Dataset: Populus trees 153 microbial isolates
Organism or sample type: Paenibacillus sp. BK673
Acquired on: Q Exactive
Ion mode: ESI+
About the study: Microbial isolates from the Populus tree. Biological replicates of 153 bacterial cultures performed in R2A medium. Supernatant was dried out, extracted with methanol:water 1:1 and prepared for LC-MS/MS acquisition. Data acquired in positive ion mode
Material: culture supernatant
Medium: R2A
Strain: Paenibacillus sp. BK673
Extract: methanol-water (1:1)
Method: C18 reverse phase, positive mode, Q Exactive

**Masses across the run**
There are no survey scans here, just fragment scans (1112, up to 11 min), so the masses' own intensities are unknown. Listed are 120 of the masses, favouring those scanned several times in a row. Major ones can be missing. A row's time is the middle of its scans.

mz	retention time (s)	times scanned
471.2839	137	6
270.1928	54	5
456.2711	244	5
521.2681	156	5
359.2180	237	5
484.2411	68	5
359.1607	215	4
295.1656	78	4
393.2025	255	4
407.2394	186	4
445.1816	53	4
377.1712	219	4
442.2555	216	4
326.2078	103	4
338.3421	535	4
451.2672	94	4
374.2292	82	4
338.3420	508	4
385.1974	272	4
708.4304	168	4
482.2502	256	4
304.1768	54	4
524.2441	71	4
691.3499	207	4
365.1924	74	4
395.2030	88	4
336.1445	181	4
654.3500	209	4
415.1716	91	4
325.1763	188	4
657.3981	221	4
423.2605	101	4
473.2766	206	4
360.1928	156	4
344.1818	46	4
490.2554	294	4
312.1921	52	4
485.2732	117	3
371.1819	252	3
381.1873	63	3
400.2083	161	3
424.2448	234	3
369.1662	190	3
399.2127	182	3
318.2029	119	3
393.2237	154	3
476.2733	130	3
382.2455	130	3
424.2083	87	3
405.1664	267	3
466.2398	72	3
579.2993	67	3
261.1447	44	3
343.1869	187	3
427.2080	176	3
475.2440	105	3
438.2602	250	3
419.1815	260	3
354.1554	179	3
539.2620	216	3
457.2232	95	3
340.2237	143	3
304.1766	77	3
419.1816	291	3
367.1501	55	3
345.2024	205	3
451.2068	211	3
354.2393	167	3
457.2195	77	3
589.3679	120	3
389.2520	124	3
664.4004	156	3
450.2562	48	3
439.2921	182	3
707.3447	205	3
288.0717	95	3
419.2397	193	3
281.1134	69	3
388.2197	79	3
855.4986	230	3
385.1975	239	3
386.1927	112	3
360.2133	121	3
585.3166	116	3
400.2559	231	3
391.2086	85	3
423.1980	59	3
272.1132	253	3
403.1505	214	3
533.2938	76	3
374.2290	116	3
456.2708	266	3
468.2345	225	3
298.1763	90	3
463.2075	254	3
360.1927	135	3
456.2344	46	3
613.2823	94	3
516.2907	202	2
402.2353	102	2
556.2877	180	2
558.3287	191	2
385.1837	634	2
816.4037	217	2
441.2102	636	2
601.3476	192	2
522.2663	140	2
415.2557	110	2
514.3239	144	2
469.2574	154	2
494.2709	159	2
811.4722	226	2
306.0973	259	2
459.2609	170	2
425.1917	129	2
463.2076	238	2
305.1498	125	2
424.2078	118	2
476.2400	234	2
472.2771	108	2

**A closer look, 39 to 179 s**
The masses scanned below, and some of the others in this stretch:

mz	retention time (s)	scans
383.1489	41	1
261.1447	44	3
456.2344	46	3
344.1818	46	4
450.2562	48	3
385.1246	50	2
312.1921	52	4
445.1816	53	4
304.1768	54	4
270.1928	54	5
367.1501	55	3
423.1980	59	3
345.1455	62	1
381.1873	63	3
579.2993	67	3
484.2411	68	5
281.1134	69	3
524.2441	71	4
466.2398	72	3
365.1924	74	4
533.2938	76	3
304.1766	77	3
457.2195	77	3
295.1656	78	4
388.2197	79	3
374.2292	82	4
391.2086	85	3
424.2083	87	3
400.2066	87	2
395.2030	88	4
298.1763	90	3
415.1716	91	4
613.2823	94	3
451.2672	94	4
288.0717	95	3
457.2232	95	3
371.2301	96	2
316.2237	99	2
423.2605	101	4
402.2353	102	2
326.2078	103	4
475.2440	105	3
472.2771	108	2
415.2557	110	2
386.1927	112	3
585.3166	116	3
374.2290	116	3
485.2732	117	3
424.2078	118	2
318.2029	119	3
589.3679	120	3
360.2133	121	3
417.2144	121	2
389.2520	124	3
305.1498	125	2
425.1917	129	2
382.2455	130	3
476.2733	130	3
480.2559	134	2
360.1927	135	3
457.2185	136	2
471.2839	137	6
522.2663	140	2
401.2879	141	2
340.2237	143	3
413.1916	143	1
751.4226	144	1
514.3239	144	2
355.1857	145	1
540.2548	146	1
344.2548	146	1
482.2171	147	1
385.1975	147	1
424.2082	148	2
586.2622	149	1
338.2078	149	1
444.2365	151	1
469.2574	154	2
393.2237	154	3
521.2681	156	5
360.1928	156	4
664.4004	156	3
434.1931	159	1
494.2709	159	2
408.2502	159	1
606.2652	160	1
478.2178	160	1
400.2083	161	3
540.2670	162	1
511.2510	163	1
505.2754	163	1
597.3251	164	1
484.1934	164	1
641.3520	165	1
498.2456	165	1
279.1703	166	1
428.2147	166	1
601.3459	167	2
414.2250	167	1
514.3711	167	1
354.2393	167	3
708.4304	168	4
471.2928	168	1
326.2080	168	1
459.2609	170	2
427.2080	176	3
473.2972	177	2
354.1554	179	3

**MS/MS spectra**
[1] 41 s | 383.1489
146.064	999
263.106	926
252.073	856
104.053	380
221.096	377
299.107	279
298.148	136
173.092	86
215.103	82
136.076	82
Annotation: C14H27N2O8S+; most likely C14H26N2O8S as [M+H]+. No structure assigned. Likely class: Carboxylic acids and derivatives.

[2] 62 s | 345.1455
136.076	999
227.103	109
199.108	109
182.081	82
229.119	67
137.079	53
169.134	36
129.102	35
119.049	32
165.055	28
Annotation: C18H21N2O5+; most likely C18H20N2O5 as [M+H]+. No structure assigned. Likely class: Carboxylic acids and derivatives.

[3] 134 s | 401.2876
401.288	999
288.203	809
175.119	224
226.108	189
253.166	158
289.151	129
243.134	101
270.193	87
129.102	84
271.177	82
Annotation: C18H37N6O4+; most likely C18H36N6O4 as [M+H]+. No structure assigned.

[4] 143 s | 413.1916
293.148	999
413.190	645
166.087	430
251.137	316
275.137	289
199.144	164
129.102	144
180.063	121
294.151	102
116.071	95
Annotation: C17H30N2NaO8+; most likely C17H30N2O8 as [M+Na]+. No structure assigned.

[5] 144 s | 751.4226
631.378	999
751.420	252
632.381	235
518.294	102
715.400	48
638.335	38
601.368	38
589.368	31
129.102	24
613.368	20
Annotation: Formula only (level 4): C41H51FN10O3, [M+H]+.

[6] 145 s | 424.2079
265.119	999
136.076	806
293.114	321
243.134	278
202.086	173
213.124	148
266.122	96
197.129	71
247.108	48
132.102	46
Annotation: Tentatively Tyr-Leu-Glu, CC(C)CC(NC(=O)C(N)Cc1ccc(O)cc1)C(=O)NC(CCC(=O)O)C(=O)O or a related isomer (C20H29N3O7, [M+H]+).

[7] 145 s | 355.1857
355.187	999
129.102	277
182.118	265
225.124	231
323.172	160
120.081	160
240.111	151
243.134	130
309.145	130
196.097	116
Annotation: Precursor loses C2H6O to 309.145. Ranked ion formulas (unconfirmed): C17H27N2O6+ 0.84. If right, neutral C17H26N2O6, [M+H]+. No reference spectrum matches.

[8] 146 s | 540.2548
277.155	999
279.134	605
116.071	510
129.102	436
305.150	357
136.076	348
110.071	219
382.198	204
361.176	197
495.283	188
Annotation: C25H38N3O10+; most likely C25H37N3O10 as [M+H]+. No structure assigned.

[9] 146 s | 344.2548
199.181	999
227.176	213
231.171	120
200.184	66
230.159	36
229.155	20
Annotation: C17H34N3O4+; most likely C17H33N3O4 as [M+H]+. No structure assigned.
Candidates for C17H33N3O4 [M+H]+, with the chance of each:
  Leu-Leu-Val, CC(C)CC(N)C(=O)NC(CC(C)C)C(=O)NC(C(=O)O)C(C)C 5%
  Ile-Ile-Val, CCC(C)C(N)C(=O)NC(C(=O)NC(C(=O)O)C(C)C)C(C)CC 5%
  Ile-Leu-Val, CCC(C)C(N)C(=O)NC(CC(C)C)C(=O)NC(C(=O)O)C(C)C 4%
  Leu-Ile-Val, CCC(C)C(NC(=O)C(N)CC(C)C)C(=O)NC(C(=O)O)C(C)C 3%
  none of these 83%

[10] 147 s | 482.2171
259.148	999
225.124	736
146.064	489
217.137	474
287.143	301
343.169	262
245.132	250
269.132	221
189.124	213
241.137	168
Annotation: Ranked ion formulas (unconfirmed): C19H36N3O9S+ 0.13. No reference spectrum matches.

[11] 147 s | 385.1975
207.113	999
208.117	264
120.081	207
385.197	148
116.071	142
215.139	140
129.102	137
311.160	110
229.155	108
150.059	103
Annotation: Best ion formula, uncertain: C18H29N2O7+.

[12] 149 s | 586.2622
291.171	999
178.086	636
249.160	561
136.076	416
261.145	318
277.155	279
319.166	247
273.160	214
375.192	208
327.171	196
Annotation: Best ion formula, uncertain: C26H40N3O12+.

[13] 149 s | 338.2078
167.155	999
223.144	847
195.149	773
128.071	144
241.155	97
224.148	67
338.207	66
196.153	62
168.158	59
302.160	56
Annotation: C17H28N3O4+; most likely C17H27N3O4 as [M+H]+. No structure assigned. Likely class: Carboxylic acids and derivatives.

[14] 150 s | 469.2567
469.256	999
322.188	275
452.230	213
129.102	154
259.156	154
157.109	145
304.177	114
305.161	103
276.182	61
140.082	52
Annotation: Precursor loses NH3 to 452.230. Tentatively Arg-Phe-Phe, NC(N)=NCCCC(N)C(=O)NC(Cc1ccccc1)C(=O)NC(Cc1ccccc1)C(=O)O or a related isomer (C24H32N6O4, [M+H]+). Likely class: Polypeptides.
Candidates for C24H32N6O4 [M+H]+, with the chance of each:
  Arg-Phe-Phe, NC(N)=NCCCC(N)C(=O)NC(Cc1ccccc1)C(=O)NC(Cc1ccccc1)C(=O)O 39%
  Phe-Arg-Phe, NC(N)=NCCCC(NC(=O)C(N)Cc1ccccc1)C(=O)NC(Cc1ccccc1)C(=O)O 5%
  none of these 56%

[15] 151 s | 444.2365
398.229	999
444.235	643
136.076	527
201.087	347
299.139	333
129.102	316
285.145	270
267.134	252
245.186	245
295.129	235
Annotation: Probably not a sample metabolite as such: calcium adduct ion, CaC17H39N3O6Na+.

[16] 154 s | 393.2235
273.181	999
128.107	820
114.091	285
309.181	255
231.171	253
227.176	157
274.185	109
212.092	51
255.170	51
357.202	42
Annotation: Precursor loses C6H10O5 to 231.171. Best ion formula, uncertain: C17H33N2O8+.

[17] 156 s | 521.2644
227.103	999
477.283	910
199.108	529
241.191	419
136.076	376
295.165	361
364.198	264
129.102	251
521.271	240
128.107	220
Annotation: Low-mass fragments fit 128.107 C7H14NO+. Formula: undetermined. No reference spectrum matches.

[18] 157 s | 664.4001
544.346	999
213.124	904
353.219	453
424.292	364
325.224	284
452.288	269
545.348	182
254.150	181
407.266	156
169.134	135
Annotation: C32H54N7O8+; most likely C32H53N7O8 as [M+H]+. No structure assigned. Likely class: Polypeptides. This scan alone may not settle the call.

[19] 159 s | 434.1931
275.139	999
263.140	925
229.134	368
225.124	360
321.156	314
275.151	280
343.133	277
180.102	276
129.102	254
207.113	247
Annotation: Best ion formula, uncertain: C21H28N3O7+. This scan alone may not settle the call.

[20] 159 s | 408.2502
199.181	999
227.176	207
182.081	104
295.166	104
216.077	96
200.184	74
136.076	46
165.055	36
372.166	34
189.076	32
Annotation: Tentatively Ile-Leu-Tyr, CCC(C)C(N)C(=O)NC(CC(C)C)C(=O)NC(Cc1ccc(O)cc1)C(=O)O or a related isomer (C21H33N3O5, [M+H]+). Likely class: Polypeptides.

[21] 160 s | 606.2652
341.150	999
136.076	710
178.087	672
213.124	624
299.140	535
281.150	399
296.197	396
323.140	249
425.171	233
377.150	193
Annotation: Formula: undetermined. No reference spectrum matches.

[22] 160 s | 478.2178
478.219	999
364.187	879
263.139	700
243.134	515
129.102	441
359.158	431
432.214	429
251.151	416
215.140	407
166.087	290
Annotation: Precursor loses CH2O2 to 432.214. C23H32N3O8+; most likely C23H31N3O8 as [M+H]+. No structure assigned.

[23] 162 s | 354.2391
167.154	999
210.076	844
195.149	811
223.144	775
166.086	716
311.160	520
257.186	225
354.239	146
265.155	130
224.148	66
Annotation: C18H32N3O4+; most likely C18H31N3O4 as [M+H]+. No structure assigned. Likely class: Carboxylic acids and derivatives.

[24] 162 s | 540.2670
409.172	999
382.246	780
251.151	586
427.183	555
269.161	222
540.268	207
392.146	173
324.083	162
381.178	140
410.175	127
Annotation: Best ion formula, uncertain: C24H38N5O9+.

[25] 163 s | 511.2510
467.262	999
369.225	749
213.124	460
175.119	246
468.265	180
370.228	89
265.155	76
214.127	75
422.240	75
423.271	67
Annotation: Precursor loses CO2 to 467.262. Formula: undetermined. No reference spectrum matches.

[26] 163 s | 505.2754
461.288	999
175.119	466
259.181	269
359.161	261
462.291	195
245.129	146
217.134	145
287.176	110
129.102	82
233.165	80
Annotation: C24H37N6O6+; most likely C24H36N6O6 as [M+H]+. No structure assigned.

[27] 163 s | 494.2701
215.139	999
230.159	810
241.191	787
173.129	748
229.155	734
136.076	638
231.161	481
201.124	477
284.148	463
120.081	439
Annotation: C21H40N3O10+; most likely C21H39N3O10 as [M+H]+. No structure assigned. This scan alone may not settle the call.

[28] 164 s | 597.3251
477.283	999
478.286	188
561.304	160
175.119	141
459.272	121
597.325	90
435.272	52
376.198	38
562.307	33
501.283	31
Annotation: Precursor loses 2 H2O to 561.304. Formula: undetermined. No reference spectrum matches.

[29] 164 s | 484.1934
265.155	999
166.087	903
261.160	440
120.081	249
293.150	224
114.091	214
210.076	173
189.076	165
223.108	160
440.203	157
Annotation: Precursor loses CO2 to 440.203. Low-mass fragments fit 114.091 C6H12NO+. Ranked ion formulas (unconfirmed): C21H30N3O10+ 0.11. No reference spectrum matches.

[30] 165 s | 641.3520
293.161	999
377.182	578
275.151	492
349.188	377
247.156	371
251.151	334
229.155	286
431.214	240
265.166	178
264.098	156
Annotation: C29H49N6O10+; most likely C29H48N6O10 as [M+H]+. No structure assigned. This scan alone may not settle the call.

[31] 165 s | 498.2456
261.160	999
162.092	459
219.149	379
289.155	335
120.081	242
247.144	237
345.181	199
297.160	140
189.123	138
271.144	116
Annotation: C23H36N3O9+; most likely C23H35N3O9 as [M+H]+. No structure assigned.

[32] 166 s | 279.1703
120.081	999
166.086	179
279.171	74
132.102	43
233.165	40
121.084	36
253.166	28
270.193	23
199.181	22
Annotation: Tentatively 2-[[(2S)-2-amino-3-phenylpropanoyl]amino]hexanoic acid, CCCCC(NC(=O)C(N)Cc1ccccc1)C(=O)O or a related isomer (C15H22N2O3, [M+H]+). Likely class: Carboxylic acids and derivatives.

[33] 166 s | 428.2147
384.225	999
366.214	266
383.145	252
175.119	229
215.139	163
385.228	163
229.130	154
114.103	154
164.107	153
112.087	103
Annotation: Precursor loses CO2 to 384.225. Low-mass fragments fit 164.107 C10H14NO+, 114.103 C5H12N3+, 112.087 C5H10N3+. Formula: undetermined. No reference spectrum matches.

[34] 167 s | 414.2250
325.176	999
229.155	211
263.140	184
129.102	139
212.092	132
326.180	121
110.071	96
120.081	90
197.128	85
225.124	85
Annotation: Best ion formula, uncertain: C19H32N3O7+.

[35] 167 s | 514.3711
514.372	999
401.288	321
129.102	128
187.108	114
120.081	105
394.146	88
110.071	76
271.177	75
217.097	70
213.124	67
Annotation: C24H48N7O5+; most likely C24H47N7O5 as [M+H]+. No structure assigned. Likely class: Polypeptides.

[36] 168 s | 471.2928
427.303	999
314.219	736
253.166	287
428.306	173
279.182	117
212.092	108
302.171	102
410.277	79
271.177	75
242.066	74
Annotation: Precursor loses CO2 to 427.303. Formula: undetermined. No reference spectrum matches.

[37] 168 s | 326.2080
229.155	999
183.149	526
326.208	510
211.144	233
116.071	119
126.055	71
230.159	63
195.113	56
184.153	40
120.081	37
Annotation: C16H28N3O4+; most likely C16H27N3O4 as [M+H]+. No structure assigned. Likely class: Polypeptides.
Candidates for C16H27N3O4 [M+H]+, with the chance of each:
  Pro-Ile-Pro, CCC(C)C(NC(=O)C1CCCN1)C(=O)N1CCCC1C(=O)O 20%
  Pro-Pro-Ile, CCC(C)C(NC(=O)C1CCCN1C(=O)C1CCCN1)C(=O)O 11%
  Pro-Leu-Pro, CC(C)CC(NC(=O)C1CCCN1)C(=O)N1CCCC1C(=O)O 8%
  Pro-Pro-Leu, CC(C)CC(NC(=O)C1CCCN1C(=O)C1CCCN1)C(=O)O 5%
  none of these 56%

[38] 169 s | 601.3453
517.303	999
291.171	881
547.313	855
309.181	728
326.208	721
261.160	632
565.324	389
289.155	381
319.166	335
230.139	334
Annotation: Precursor loses 2 H2O to 565.324, 3 H2O to 547.313. C28H49N4O10+; most likely C28H48N4O10 as [M+H]+. No structure assigned.

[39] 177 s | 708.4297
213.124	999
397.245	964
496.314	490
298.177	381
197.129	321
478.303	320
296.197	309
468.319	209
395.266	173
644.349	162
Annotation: Likely CC(C)C(NC(=O)C(NC(=O)C1CCCN1C(=O)C(N)C(C)O)C(C)C)C(=O)NC(C(=O)N1CCCC1C(=O)N1CCCC1C(=O)O)C(C)C or a close isomer (C34H57N7O9, [M+H]+). Likely class: Polypeptides.

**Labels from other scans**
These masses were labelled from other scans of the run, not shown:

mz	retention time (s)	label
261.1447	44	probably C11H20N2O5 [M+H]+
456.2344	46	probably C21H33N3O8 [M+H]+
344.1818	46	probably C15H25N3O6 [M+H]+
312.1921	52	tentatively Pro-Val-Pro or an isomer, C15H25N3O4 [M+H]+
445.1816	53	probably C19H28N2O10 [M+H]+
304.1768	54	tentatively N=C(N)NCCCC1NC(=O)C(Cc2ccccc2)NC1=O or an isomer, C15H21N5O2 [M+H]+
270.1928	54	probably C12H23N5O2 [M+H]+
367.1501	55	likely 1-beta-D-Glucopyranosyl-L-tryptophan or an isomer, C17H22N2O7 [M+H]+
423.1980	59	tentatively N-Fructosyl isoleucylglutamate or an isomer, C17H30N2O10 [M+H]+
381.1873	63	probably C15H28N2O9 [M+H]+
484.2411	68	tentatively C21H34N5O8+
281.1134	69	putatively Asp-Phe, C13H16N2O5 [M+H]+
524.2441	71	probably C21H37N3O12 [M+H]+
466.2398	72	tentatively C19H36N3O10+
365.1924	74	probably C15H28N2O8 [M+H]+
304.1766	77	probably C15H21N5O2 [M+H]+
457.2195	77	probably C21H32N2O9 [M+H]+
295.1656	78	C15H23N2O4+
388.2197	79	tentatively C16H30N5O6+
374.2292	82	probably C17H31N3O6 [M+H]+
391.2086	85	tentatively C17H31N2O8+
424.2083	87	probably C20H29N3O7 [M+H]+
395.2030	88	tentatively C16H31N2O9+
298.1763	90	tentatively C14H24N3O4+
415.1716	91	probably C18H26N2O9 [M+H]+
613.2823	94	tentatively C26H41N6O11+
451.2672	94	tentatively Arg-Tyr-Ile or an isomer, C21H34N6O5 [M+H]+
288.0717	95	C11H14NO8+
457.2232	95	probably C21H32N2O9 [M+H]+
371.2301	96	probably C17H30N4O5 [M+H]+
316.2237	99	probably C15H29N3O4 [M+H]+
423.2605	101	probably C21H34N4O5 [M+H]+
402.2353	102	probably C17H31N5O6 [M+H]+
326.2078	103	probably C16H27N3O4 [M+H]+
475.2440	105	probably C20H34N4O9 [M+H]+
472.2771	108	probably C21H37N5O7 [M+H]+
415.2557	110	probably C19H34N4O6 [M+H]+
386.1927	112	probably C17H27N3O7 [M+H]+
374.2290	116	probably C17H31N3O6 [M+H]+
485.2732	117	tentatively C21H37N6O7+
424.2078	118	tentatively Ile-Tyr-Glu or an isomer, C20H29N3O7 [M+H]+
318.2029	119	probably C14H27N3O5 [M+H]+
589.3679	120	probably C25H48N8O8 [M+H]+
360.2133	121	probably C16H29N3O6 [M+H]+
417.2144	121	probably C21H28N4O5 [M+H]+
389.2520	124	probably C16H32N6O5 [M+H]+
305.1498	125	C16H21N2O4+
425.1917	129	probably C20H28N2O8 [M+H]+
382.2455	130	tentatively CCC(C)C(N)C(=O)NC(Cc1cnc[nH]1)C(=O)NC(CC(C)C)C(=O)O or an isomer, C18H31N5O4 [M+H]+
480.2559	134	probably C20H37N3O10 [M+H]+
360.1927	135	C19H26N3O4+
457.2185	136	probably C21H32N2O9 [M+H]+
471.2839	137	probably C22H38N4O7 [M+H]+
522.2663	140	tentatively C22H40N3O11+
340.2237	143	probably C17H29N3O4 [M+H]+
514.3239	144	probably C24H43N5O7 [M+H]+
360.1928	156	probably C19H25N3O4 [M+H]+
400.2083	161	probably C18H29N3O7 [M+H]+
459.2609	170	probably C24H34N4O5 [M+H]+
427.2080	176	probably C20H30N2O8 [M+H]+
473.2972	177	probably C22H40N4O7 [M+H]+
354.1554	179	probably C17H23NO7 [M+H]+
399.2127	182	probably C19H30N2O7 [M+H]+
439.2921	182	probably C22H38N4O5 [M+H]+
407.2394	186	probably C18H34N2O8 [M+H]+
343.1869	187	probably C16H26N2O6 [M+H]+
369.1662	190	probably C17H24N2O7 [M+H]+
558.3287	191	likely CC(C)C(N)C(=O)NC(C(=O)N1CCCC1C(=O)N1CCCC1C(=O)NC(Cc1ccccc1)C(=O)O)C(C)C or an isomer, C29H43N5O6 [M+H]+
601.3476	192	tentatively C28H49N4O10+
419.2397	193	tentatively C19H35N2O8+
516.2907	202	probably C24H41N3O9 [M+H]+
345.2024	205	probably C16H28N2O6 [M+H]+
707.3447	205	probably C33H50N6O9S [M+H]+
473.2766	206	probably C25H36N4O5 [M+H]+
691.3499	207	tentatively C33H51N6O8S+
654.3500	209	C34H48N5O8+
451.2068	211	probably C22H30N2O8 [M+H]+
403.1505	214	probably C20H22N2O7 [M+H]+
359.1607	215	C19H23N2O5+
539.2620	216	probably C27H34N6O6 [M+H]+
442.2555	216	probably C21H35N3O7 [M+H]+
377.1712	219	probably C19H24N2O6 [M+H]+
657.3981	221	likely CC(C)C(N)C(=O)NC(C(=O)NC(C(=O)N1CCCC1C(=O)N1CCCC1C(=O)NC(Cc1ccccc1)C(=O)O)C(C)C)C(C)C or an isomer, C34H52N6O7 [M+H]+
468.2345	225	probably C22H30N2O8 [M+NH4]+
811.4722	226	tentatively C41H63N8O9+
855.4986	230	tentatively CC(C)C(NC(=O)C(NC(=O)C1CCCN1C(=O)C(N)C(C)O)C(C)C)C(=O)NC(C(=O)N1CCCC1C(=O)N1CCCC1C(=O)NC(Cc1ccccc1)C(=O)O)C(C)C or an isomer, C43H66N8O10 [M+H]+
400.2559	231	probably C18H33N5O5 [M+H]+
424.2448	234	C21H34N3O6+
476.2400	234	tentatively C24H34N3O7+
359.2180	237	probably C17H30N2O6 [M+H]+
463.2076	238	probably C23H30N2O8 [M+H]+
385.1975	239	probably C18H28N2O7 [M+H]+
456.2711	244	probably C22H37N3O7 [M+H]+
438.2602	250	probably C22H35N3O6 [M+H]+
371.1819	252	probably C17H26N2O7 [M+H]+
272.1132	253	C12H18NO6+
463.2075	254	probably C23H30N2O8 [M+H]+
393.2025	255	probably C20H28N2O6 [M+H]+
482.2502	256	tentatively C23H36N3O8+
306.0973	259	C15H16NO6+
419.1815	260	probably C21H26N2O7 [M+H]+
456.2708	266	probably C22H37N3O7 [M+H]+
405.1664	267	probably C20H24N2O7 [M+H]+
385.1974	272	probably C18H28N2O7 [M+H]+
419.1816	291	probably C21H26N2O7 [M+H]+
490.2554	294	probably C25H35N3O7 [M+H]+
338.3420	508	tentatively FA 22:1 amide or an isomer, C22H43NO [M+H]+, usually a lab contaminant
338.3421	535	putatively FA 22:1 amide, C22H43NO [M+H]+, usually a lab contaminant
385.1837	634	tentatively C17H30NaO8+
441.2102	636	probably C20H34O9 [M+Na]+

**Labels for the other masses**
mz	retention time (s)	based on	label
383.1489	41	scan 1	probably C14H26N2O8S [M+H]+
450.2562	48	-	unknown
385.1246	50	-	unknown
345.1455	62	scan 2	probably C18H20N2O5 [M+H]+
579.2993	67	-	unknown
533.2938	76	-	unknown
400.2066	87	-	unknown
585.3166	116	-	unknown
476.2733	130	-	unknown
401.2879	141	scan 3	probably C18H36N6O4 [M+H]+
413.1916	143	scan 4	probably C17H30N2O8 [M+Na]+
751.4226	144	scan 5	probably C41H51FN10O3 [M+H]+
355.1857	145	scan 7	unknown
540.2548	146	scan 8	probably C25H37N3O10 [M+H]+
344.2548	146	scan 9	probably C17H33N3O4 [M+H]+
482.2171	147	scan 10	unknown
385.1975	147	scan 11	tentatively C18H29N2O7+
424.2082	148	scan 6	tentatively Tyr-Leu-Glu or an isomer, C20H29N3O7 [M+H]+
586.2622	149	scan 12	tentatively C26H40N3O12+
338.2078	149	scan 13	probably C17H27N3O4 [M+H]+
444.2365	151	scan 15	probably a calcium adduct ion
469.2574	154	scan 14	tentatively Arg-Phe-Phe or an isomer, C24H32N6O4 [M+H]+
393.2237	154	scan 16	tentatively C17H33N2O8+
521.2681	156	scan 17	unknown
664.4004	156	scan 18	probably C32H53N7O8 [M+H]+
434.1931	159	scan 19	tentatively C21H28N3O7+
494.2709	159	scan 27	probably C21H39N3O10 [M+H]+
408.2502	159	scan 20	tentatively Ile-Leu-Tyr or an isomer, C21H33N3O5 [M+H]+
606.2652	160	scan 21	unknown
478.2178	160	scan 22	probably C23H31N3O8 [M+H]+
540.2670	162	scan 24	tentatively C24H38N5O9+
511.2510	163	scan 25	unknown
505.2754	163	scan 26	probably C24H36N6O6 [M+H]+
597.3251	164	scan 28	unknown
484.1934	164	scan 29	unknown
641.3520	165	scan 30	probably C29H48N6O10 [M+H]+
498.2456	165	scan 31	probably C23H35N3O9 [M+H]+
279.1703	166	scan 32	tentatively 2-[[(2S)-2-amino-3-phenylpropanoyl]amino]hexanoic acid or an isomer, C15H22N2O3 [M+H]+
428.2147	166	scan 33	unknown
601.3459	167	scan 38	probably C28H48N4O10 [M+H]+
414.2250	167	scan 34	tentatively C19H32N3O7+
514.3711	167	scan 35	probably C24H47N7O5 [M+H]+
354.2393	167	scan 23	probably C18H31N3O4 [M+H]+
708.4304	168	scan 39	likely CC(C)C(NC(=O)C(NC(=O)C1CCCN1C(=O)C(N)C(C)O)C(C)C)C(=O)NC(C(=O)N1CCCC1C(=O)N1CCCC1C(=O)O)C(C)C or an isomer, C34H57N7O9 [M+H]+
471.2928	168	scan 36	unknown
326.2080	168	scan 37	probably C16H27N3O4 [M+H]+
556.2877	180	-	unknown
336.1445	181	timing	probably [M+H-H2O]+ of the molecule that gives 354.1554 (C17H23NO7)
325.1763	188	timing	probably [M+H-H2O]+ of the molecule that gives 343.1869 (C16H26N2O6)
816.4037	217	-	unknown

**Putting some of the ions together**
- At 179 s, 2 masses probably come from one molecule, C17H23NO7: 354.1554 [M+H]+ and 336.1445 [M+H-H2O]+.
- At 187 s, 2 masses probably come from one molecule, C16H26N2O6: 343.1869 [M+H]+ and 325.1763 [M+H-H2O]+.